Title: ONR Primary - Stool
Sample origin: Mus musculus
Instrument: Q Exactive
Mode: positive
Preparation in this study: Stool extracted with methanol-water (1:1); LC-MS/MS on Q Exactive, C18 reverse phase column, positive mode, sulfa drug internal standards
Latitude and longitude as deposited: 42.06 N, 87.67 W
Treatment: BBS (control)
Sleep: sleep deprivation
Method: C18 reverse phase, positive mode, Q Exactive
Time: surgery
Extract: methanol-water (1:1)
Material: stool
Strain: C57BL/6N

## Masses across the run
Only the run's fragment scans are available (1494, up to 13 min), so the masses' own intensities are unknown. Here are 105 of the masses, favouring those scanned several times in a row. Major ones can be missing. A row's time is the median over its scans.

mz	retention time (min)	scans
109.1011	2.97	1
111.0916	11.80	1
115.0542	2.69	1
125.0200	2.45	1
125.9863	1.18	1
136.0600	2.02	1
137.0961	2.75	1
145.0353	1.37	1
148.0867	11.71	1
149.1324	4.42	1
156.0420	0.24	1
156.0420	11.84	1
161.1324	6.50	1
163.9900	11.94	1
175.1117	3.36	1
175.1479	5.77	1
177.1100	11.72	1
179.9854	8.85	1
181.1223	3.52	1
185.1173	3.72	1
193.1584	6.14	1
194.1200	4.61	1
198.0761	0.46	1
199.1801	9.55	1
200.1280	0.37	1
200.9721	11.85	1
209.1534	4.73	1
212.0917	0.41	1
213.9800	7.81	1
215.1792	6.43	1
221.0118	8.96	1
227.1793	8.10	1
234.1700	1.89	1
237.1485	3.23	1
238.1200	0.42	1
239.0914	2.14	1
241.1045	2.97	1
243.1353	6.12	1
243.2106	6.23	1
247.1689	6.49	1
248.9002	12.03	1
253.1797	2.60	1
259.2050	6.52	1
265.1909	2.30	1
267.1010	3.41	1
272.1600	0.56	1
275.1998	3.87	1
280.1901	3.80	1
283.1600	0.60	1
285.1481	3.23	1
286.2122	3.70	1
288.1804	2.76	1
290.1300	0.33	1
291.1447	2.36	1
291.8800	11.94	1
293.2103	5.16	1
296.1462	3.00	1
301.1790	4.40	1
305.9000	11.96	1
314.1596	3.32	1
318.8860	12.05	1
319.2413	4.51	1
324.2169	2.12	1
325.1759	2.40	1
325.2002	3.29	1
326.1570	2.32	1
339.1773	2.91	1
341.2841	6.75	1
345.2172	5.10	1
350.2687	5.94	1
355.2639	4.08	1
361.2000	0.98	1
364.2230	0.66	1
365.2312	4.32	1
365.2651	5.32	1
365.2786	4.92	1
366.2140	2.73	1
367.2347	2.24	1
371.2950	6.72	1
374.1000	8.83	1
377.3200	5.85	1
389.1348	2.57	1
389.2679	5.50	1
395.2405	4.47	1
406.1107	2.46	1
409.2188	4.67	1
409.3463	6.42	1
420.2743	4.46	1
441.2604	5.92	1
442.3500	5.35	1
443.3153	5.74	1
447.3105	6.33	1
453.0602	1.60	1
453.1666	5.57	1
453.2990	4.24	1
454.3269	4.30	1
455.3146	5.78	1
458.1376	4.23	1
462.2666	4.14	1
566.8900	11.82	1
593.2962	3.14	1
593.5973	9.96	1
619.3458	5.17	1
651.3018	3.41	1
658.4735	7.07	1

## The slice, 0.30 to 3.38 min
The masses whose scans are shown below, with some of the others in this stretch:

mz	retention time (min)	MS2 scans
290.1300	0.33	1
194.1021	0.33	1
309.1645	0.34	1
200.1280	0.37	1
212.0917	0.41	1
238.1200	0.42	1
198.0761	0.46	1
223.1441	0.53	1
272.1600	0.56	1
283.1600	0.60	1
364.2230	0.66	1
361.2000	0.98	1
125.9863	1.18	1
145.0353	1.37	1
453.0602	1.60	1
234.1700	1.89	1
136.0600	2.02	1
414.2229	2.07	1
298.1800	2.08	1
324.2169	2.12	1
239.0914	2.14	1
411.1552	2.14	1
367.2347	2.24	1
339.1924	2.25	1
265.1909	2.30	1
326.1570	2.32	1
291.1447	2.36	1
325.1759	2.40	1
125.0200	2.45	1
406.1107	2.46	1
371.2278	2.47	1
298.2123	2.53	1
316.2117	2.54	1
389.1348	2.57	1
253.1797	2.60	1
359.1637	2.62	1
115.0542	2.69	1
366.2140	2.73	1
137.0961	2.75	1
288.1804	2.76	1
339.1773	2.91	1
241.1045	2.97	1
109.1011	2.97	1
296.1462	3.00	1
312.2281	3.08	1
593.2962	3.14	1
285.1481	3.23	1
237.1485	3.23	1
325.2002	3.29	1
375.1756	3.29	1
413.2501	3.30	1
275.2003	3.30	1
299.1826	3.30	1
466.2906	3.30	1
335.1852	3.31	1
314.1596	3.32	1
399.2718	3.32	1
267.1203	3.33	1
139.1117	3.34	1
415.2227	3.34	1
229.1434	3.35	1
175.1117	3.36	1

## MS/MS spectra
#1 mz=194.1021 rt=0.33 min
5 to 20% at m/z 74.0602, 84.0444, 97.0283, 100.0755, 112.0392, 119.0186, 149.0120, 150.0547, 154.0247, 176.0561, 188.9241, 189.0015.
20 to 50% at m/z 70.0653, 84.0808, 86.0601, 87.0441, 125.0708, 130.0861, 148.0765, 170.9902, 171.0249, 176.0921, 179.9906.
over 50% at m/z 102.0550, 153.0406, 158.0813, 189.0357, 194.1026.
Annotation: Tentative composition C7H16NO5+.

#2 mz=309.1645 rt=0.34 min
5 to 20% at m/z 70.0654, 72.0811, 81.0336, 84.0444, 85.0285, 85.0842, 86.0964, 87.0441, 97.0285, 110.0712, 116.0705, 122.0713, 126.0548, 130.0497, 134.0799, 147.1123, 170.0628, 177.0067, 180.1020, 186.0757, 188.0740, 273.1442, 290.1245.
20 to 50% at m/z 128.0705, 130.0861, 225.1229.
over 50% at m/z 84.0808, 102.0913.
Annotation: Likely formula C12H24N2O7 ([M+H]+, ion C12H25N2O7+). Estimated probability 0.92.
Peak formulas, by exact mass:
- 273.1442 C12H21N2O5+
- 225.1229 C11H17N2O3+
- 180.1020 C10H14NO2+
- 147.1123 C6H15N2O2+
- 130.0861 C6H12NO2+
- 130.0497 C5H8NO3+
- 128.0705 C6H10NO2+
- 126.0548 C6H8NO2+
- 116.0705 C5H10NO2+
- 102.0913 C5H12NO+
- 97.0285 C5H5O2+
- 87.0441 C4H7O2+
- 86.0964 C5H12N+
- 85.0285 C4H5O2+
- 84.0808 C5H10N+
- 84.0444 C4H6NO+
- 81.0336 C5H5O+
- 72.0811 C4H10N+
- 70.0654 C4H8N+
Possible structures for C12H24N2O7 [M+H]+ (probability):
- fructosyl-lysine, NC(CCCCNCC(=O)C(O)C(O)C(O)CO)C(=O)O (0.27)
- NCCCCC(NCC1(O)OC(CO)C(O)C1O)C(=O)O (0.04)
- other (0.69)

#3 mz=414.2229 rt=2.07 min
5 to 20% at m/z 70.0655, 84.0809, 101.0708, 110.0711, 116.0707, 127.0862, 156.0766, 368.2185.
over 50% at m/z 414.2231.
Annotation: Likely formula C19H31N3O7 ([M+H]+, ion C19H32N3O7+). Estimated probability 0.80. Likely class: Carboxylic acids and derivatives.
Peak formulas, by exact mass:
- 414.2231 C19H32N3O7+ precursor
- 368.2185 C18H30N3O5+
- 156.0766 C6H10N3O2+
- 127.0862 C6H11N2O+
- 116.0707 C5H10NO2+
- 110.0711 C5H8N3+
- 101.0708 C4H9N2O+
- 84.0809 C5H10N+
- 70.0655 C4H8N+

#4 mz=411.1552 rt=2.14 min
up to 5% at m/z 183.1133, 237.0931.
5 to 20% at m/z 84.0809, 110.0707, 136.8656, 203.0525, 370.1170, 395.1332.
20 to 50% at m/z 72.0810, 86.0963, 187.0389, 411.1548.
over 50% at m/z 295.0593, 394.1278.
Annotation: Level 4: C22H23N2O6+.
Peak formulas, by exact mass:
- 411.1548 C22H23N2O6+ precursor
- 394.1278 C22H20NO6+
- 295.0593 C17H11O5+
- 187.0389 C11H7O3+
- 183.1133 C9H15N2O2+
- 86.0963 C5H12N+
- 84.0809 C5H10N+
- 72.0810 C4H10N+

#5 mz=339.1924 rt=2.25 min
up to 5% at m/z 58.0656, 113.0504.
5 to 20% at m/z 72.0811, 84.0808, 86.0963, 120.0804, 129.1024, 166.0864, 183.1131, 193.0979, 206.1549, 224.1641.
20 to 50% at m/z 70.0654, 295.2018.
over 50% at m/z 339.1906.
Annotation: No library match. Ranked ion formulas (unconfirmed): C17H27N2O5+ 0.10. Precursor loses CO2 to 295.2018. Fragments with one fitting formula: 129.1024 C6H13N2O+, 120.0804 C8H10N+, 86.0963 C5H12N+, 84.0808 C5H10N+, 72.0811 C4H10N+, 70.0654 C4H8N+, 58.0656 C3H8N+. Possible markers: 120.0804 (phenylalanine immonium), 86.0963 (leucine or isoleucine immonium), 84.0808 (lysine or pipecolate immonium).

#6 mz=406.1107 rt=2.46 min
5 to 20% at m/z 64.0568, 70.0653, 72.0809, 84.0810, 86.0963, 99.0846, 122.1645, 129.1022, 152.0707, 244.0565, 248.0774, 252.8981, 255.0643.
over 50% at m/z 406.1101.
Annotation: Likely formula C17H21NO9 ([M+Na]+, ion C17H21NNaO9+). Another ion of the same compound would help confirm this. Estimated probability 0.73.
Peak formulas, by exact mass:
- 406.1101 C17H21NNaO9+ precursor
- 255.0643 C15H11O4+
- 248.0774 C9H14NO7+
- 152.0707 C8H10NO2+
- 86.0963 C5H12N+
- 84.0810 C5H10N+
- 72.0809 C4H10N+
- 70.0653 C4H8N+

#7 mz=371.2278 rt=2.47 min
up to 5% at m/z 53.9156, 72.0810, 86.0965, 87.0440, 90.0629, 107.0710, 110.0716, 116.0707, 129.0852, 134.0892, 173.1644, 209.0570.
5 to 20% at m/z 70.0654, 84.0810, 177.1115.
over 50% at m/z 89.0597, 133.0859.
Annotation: [M+H]+ of C16H34O9: Octaethylene glycol, OCCOCCOCCOCCOCCOCCOCCOCCO. Estimated probability 0.91. Likely class: Organooxygen compounds.
Peak formulas, by exact mass:
- 177.1115 C8H17O4+ from *CCOCCOCCOCCO
- 133.0859 C6H13O3+ from *CCOCCOCCO
- 89.0597 C4H9O2+ from *CCOCCO
Possible structures for C16H34O9 [M+H]+ (probability):
- Octaethylene glycol, OCCOCCOCCOCCOCCOCCOCCOCCO (0.91)
- other (0.09)

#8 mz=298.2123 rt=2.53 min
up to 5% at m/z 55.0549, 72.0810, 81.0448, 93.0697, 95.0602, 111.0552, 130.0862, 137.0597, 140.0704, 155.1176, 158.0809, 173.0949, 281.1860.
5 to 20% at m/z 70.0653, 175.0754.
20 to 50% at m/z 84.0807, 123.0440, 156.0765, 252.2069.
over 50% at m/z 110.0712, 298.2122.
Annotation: The ion is C15H28N3O3+. Estimated probability 0.97. Likely class: Carboxylic acids and derivatives.
Peak formulas, by exact mass:
- 298.2122 C15H28N3O3+ precursor
- 281.1860 C15H25N2O3+
- 252.2069 C14H26N3O+
- 156.0765 C6H10N3O2+
- 155.1176 C8H15N2O+
- 137.0597 C8H9O2+
- 130.0862 C6H12NO2+
- 123.0440 C7H7O2+
- 111.0552 C5H7N2O+
- 110.0712 C5H8N3+
- 95.0602 C5H7N2+
- 93.0697 C7H9+
- 84.0807 C5H10N+
- 81.0448 C4H5N2+
- 72.0810 C4H10N+
- 70.0653 C4H8N+
- 55.0549 C4H7+

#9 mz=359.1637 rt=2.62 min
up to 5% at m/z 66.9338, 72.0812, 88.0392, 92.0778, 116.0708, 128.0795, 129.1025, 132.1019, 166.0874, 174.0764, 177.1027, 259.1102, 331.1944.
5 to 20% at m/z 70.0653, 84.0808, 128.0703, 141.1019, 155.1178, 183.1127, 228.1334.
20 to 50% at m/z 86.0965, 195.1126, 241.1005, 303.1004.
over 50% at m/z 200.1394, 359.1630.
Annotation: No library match. Formula: undetermined. Precursor loses C4H8 to 303.1004. Fragments with one fitting formula: 155.1178 C8H15N2O+, 132.1019 C6H14NO2+, 129.1025 C6H13N2O+, 116.0708 C5H10NO2+, 86.0965 C5H12N+, 84.0808 C5H10N+, 72.0812 C4H10N+, 70.0653 C4H8N+. Possible markers: 86.0965 (leucine or isoleucine immonium), 70.0653 (proline immonium).

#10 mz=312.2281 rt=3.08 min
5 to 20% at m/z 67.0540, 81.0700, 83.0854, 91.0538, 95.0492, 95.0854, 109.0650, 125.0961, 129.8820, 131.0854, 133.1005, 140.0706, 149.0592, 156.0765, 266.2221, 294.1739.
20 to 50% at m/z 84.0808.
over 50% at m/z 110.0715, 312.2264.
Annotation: Tentative composition C16H30N3O3+. Another ion of the same compound would help confirm this. Estimated probability 0.60.
Peak formulas, by exact mass:
- 312.2264 C16H30N3O3+ precursor
- 266.2221 C15H28N3O+
- 156.0765 C6H10N3O2+
- 149.0592 C9H9O2+
- 140.0706 C7H10NO2+
- 133.1005 C10H13+
- 131.0854 C10H11+
- 125.0961 C8H13O+
- 110.0715 C5H8N3+
- 109.0650 C7H9O+
- 95.0854 C7H11+
- 95.0492 C6H7O+
- 91.0538 C7H7+
- 84.0808 C5H10N+
- 83.0854 C6H11+
- 81.0700 C6H9+
- 67.0540 C5H7+

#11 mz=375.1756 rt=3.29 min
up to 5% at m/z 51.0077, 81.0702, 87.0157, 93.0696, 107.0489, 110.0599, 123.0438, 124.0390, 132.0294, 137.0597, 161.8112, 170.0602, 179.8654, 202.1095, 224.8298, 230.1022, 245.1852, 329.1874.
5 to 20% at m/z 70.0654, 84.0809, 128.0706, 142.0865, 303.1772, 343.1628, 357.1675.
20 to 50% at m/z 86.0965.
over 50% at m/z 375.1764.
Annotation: Tentative composition C16H27N2O8+. The call may need more than this one scan. Estimated probability 0.52.
Peak formulas, by exact mass:
- 375.1764 C16H27N2O8+ precursor
- 245.1852 C12H25N2O3+
- 230.1022 C10H16NO5+
- 170.0602 C11H8NO+
- 142.0865 C7H12NO2+
- 137.0597 C8H9O2+
- 132.0294 C4H6NO4+
- 128.0706 C6H10NO2+
- 124.0390 C6H6NO2+
- 123.0438 C7H7O2+
- 110.0599 C6H8NO+
- 107.0489 C7H7O+
- 93.0696 C7H9+
- 86.0965 C5H12N+
- 84.0809 C5H10N+
- 81.0702 C6H9+
- 70.0654 C4H8N+

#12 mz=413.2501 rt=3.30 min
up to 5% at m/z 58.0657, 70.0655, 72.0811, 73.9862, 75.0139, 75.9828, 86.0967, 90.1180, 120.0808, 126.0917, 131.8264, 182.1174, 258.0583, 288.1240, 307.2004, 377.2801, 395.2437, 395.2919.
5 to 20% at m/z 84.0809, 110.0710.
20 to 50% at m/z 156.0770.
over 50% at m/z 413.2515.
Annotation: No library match. Ranked ion formulas (unconfirmed): C18H33N6O5+ 0.09. Fragments with one fitting formula: 126.0917 C7H12NO+, 120.0808 C8H10N+, 110.0710 C5H8N3+, 86.0967 C5H12N+, 84.0809 C5H10N+, 72.0811 C4H10N+, 70.0655 C4H8N+, 58.0657 C3H8N+. Possible markers: 110.0710 (histidine immonium), 84.0809 (lysine or pipecolate immonium), 70.0655 (proline immonium).

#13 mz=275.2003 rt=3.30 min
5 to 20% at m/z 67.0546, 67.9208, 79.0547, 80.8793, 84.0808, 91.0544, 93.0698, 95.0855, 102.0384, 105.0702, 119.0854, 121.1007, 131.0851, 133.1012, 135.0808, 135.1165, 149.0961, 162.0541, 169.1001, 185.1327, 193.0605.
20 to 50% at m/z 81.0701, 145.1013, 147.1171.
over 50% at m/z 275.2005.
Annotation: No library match. Formula: undetermined. Fragments with one fitting formula: 149.0961 C10H13O+, 147.1171 C11H15+, 145.1013 C11H13+, 135.1165 C10H15+, 135.0808 C9H11O+, 133.1012 C10H13+, 131.0851 C10H11+, 121.1007 C9H13+, 119.0854 C9H11+, 105.0702 C8H9+, 95.0855 C7H11+, 93.0698 C7H9+, 91.0544 C7H7+, 84.0808 C5H10N+, 81.0701 C6H9+, 79.0547 C6H7+, 67.0546 C5H7+. Possible markers: 91.0544 (benzyl or tropylium), 84.0808 (lysine or pipecolate immonium).

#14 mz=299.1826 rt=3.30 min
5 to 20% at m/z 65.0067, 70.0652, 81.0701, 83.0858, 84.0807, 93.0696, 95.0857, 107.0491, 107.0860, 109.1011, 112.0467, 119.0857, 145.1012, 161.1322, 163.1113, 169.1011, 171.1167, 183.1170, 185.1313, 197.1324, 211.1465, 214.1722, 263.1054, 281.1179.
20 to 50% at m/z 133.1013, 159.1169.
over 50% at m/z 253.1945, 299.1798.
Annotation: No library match. Formula: undetermined. Fragments with one fitting formula: 171.1167 C13H15+, 169.1011 C13H13+, 161.1322 C12H17+, 159.1169 C12H15+, 145.1012 C11H13+, 133.1013 C10H13+, 119.0857 C9H11+, 109.1011 C8H13+, 107.0860 C8H11+, 95.0857 C7H11+, 93.0696 C7H9+, 84.0807 C5H10N+, 83.0858 C6H11+, 81.0701 C6H9+, 70.0652 C4H8N+. Possible markers: 84.0807 (lysine or pipecolate immonium), 70.0652 (proline immonium).

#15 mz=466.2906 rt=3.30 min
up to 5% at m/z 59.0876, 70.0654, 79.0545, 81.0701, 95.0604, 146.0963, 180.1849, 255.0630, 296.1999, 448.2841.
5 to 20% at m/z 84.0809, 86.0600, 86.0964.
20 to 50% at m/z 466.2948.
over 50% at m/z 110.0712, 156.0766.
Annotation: Tentative composition C24H40N3O6+. Estimated probability 0.64.
Peak formulas, by exact mass:
- 466.2948 C24H40N3O6+ precursor
- 156.0766 C6H10N3O2+
- 110.0712 C5H8N3+
- 95.0604 C5H7N2+
- 86.0964 C5H12N+
- 86.0600 C4H8NO+
- 84.0809 C5H10N+
- 81.0701 C6H9+

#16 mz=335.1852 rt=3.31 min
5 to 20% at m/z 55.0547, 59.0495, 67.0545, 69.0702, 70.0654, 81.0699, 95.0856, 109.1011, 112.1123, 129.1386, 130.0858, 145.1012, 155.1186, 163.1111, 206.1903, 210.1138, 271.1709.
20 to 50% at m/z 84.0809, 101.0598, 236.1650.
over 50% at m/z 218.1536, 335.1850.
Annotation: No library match. Formula: undetermined. Fragments with one fitting formula: 145.1012 C11H13+, 129.1386 C7H17N2+, 112.1123 C7H14N+, 109.1011 C8H13+, 101.0598 C5H9O2+, 95.0856 C7H11+, 84.0809 C5H10N+, 81.0699 C6H9+, 70.0654 C4H8N+, 69.0702 C5H9+, 67.0545 C5H7+, 59.0495 C3H7O+, 55.0547 C4H7+. Possible markers: 84.0809 (lysine or pipecolate immonium), 70.0654 (proline immonium).

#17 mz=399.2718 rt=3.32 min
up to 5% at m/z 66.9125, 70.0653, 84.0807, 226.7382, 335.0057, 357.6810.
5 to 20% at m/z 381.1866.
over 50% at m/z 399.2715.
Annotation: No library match. Formula: undetermined. Fragments with one fitting formula: 84.0807 C5H10N+, 70.0653 C4H8N+. Possible markers: 84.0807 (lysine or pipecolate immonium), 70.0653 (proline immonium).

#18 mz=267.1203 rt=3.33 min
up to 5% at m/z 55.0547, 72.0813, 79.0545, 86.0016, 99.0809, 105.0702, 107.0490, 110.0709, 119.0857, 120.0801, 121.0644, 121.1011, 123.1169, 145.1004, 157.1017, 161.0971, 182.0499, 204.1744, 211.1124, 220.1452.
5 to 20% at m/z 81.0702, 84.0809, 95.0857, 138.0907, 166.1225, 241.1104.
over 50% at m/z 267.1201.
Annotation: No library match. Formula: undetermined. Fragments with one fitting formula: 157.1017 C12H13+, 145.1004 C11H13+, 123.1169 C9H15+, 121.1011 C9H13+, 120.0801 C8H10N+, 110.0709 C5H8N3+, 105.0702 C8H9+, 99.0809 C6H11O+, 95.0857 C7H11+, 84.0809 C5H10N+, 81.0702 C6H9+, 79.0545 C6H7+, 72.0813 C4H10N+, 55.0547 C4H7+. Possible markers: 120.0801 (phenylalanine immonium), 110.0709 (histidine immonium), 84.0809 (lysine or pipecolate immonium).

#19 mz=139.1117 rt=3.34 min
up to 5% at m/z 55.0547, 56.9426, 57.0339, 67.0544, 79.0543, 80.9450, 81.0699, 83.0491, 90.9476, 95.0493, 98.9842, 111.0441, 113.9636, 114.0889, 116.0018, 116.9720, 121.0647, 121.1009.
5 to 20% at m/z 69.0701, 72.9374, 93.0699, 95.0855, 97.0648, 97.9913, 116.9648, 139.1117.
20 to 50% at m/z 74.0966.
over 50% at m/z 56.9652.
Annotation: The ion is C9H15O+. Much of the strong signal is not assigned to this ion.

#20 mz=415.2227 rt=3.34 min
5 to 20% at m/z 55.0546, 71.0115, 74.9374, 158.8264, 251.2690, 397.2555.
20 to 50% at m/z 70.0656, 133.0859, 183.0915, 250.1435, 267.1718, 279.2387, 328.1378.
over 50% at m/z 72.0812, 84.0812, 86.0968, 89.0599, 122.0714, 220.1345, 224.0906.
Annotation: Likely formula C23H30N2O5 ([M+H]+, ion C23H31N2O5+). Estimated probability 0.92. Likely class: Phenols. This scan alone may not settle the call.
Peak formulas, by exact mass:
- 250.1435 C14H20NO3+
- 183.0915 C12H11N2+
- 86.0968 C5H12N+
- 84.0812 C5H10N+
- 72.0812 C4H10N+
- 70.0656 C4H8N+
- 55.0546 C4H7+
Possible structures for C23H30N2O5 [M+H]+ (probability):
- COc1cc(CCC(=O)NCCCCNC(=O)CCc2ccc(O)cc2)ccc1O (in silico) (0.19)
- other (0.81)

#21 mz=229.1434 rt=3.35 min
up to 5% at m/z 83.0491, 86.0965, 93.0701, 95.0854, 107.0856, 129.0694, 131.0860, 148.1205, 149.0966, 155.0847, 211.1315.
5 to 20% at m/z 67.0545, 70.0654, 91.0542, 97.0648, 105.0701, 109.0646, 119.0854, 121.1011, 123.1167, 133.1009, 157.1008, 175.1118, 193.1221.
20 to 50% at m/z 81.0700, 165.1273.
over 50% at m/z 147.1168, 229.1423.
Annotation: Probably FA 12:2;O2, C12H20O4, as [M+H]+. Estimated probability 0.77.
Peak formulas, by exact mass:
- 229.1423 C12H21O4+ precursor
- 193.1221 C12H17O2+
- 175.1118 C12H15O+
- 165.1273 C11H17O+
- 157.1008 C12H13+
- 147.1168 C11H15+
- 133.1009 C10H13+
- 123.1167 C9H15+
- 121.1011 C9H13+
- 119.0854 C9H11+
- 109.0646 C7H9O+
- 105.0701 C8H9+
- 97.0648 C6H9O+
- 91.0542 C7H7+
- 81.0700 C6H9+
- 67.0545 C5H7+

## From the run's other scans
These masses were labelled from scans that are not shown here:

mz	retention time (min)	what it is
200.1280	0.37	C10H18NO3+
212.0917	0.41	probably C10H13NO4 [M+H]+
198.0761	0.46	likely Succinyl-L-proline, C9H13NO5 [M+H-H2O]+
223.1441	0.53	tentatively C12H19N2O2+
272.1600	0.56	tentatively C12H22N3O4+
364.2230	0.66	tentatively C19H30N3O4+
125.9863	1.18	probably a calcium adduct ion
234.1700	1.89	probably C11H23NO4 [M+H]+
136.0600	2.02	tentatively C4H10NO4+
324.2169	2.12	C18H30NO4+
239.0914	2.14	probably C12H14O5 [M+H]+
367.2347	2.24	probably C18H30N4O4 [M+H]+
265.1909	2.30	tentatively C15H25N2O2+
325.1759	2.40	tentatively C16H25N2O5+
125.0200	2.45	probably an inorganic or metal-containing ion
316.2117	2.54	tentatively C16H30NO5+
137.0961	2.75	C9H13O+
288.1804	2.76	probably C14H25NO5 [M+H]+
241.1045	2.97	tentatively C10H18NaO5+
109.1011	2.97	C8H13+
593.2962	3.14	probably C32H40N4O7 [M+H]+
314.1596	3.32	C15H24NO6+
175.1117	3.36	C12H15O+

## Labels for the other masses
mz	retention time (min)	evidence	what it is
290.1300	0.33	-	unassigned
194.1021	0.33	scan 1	tentatively C7H16NO5+
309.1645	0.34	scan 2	probably C12H24N2O7 [M+H]+
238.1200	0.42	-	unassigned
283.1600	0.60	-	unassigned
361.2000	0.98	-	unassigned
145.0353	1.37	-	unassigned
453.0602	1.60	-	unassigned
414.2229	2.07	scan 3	probably C19H31N3O7 [M+H]+
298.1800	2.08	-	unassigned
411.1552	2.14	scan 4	C22H23N2O6+
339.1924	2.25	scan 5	unassigned
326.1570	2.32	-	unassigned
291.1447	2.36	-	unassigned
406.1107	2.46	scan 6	probably C17H21NO9 [M+Na]+
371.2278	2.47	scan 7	Octaethylene glycol, C16H34O9 [M+H]+, usually a lab contaminant
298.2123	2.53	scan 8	C15H28N3O3+
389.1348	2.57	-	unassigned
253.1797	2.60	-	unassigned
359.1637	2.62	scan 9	unassigned
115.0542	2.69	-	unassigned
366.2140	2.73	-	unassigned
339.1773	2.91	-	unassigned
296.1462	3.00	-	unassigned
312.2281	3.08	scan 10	tentatively C16H30N3O3+
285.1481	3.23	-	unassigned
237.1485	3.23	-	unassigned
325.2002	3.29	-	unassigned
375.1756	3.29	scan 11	tentatively C16H27N2O8+
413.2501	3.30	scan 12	unassigned
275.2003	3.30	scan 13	unassigned
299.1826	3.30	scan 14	unassigned
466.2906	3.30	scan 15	tentatively C24H40N3O6+
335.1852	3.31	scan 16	unassigned
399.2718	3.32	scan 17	unassigned
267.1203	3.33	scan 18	unassigned
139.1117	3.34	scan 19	probably C9H15O+ (the spectrum may be mixed)
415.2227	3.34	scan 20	probably C23H30N2O5 [M+H]+
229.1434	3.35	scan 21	likely FA 12:2;O2, C12H20O4 [M+H]+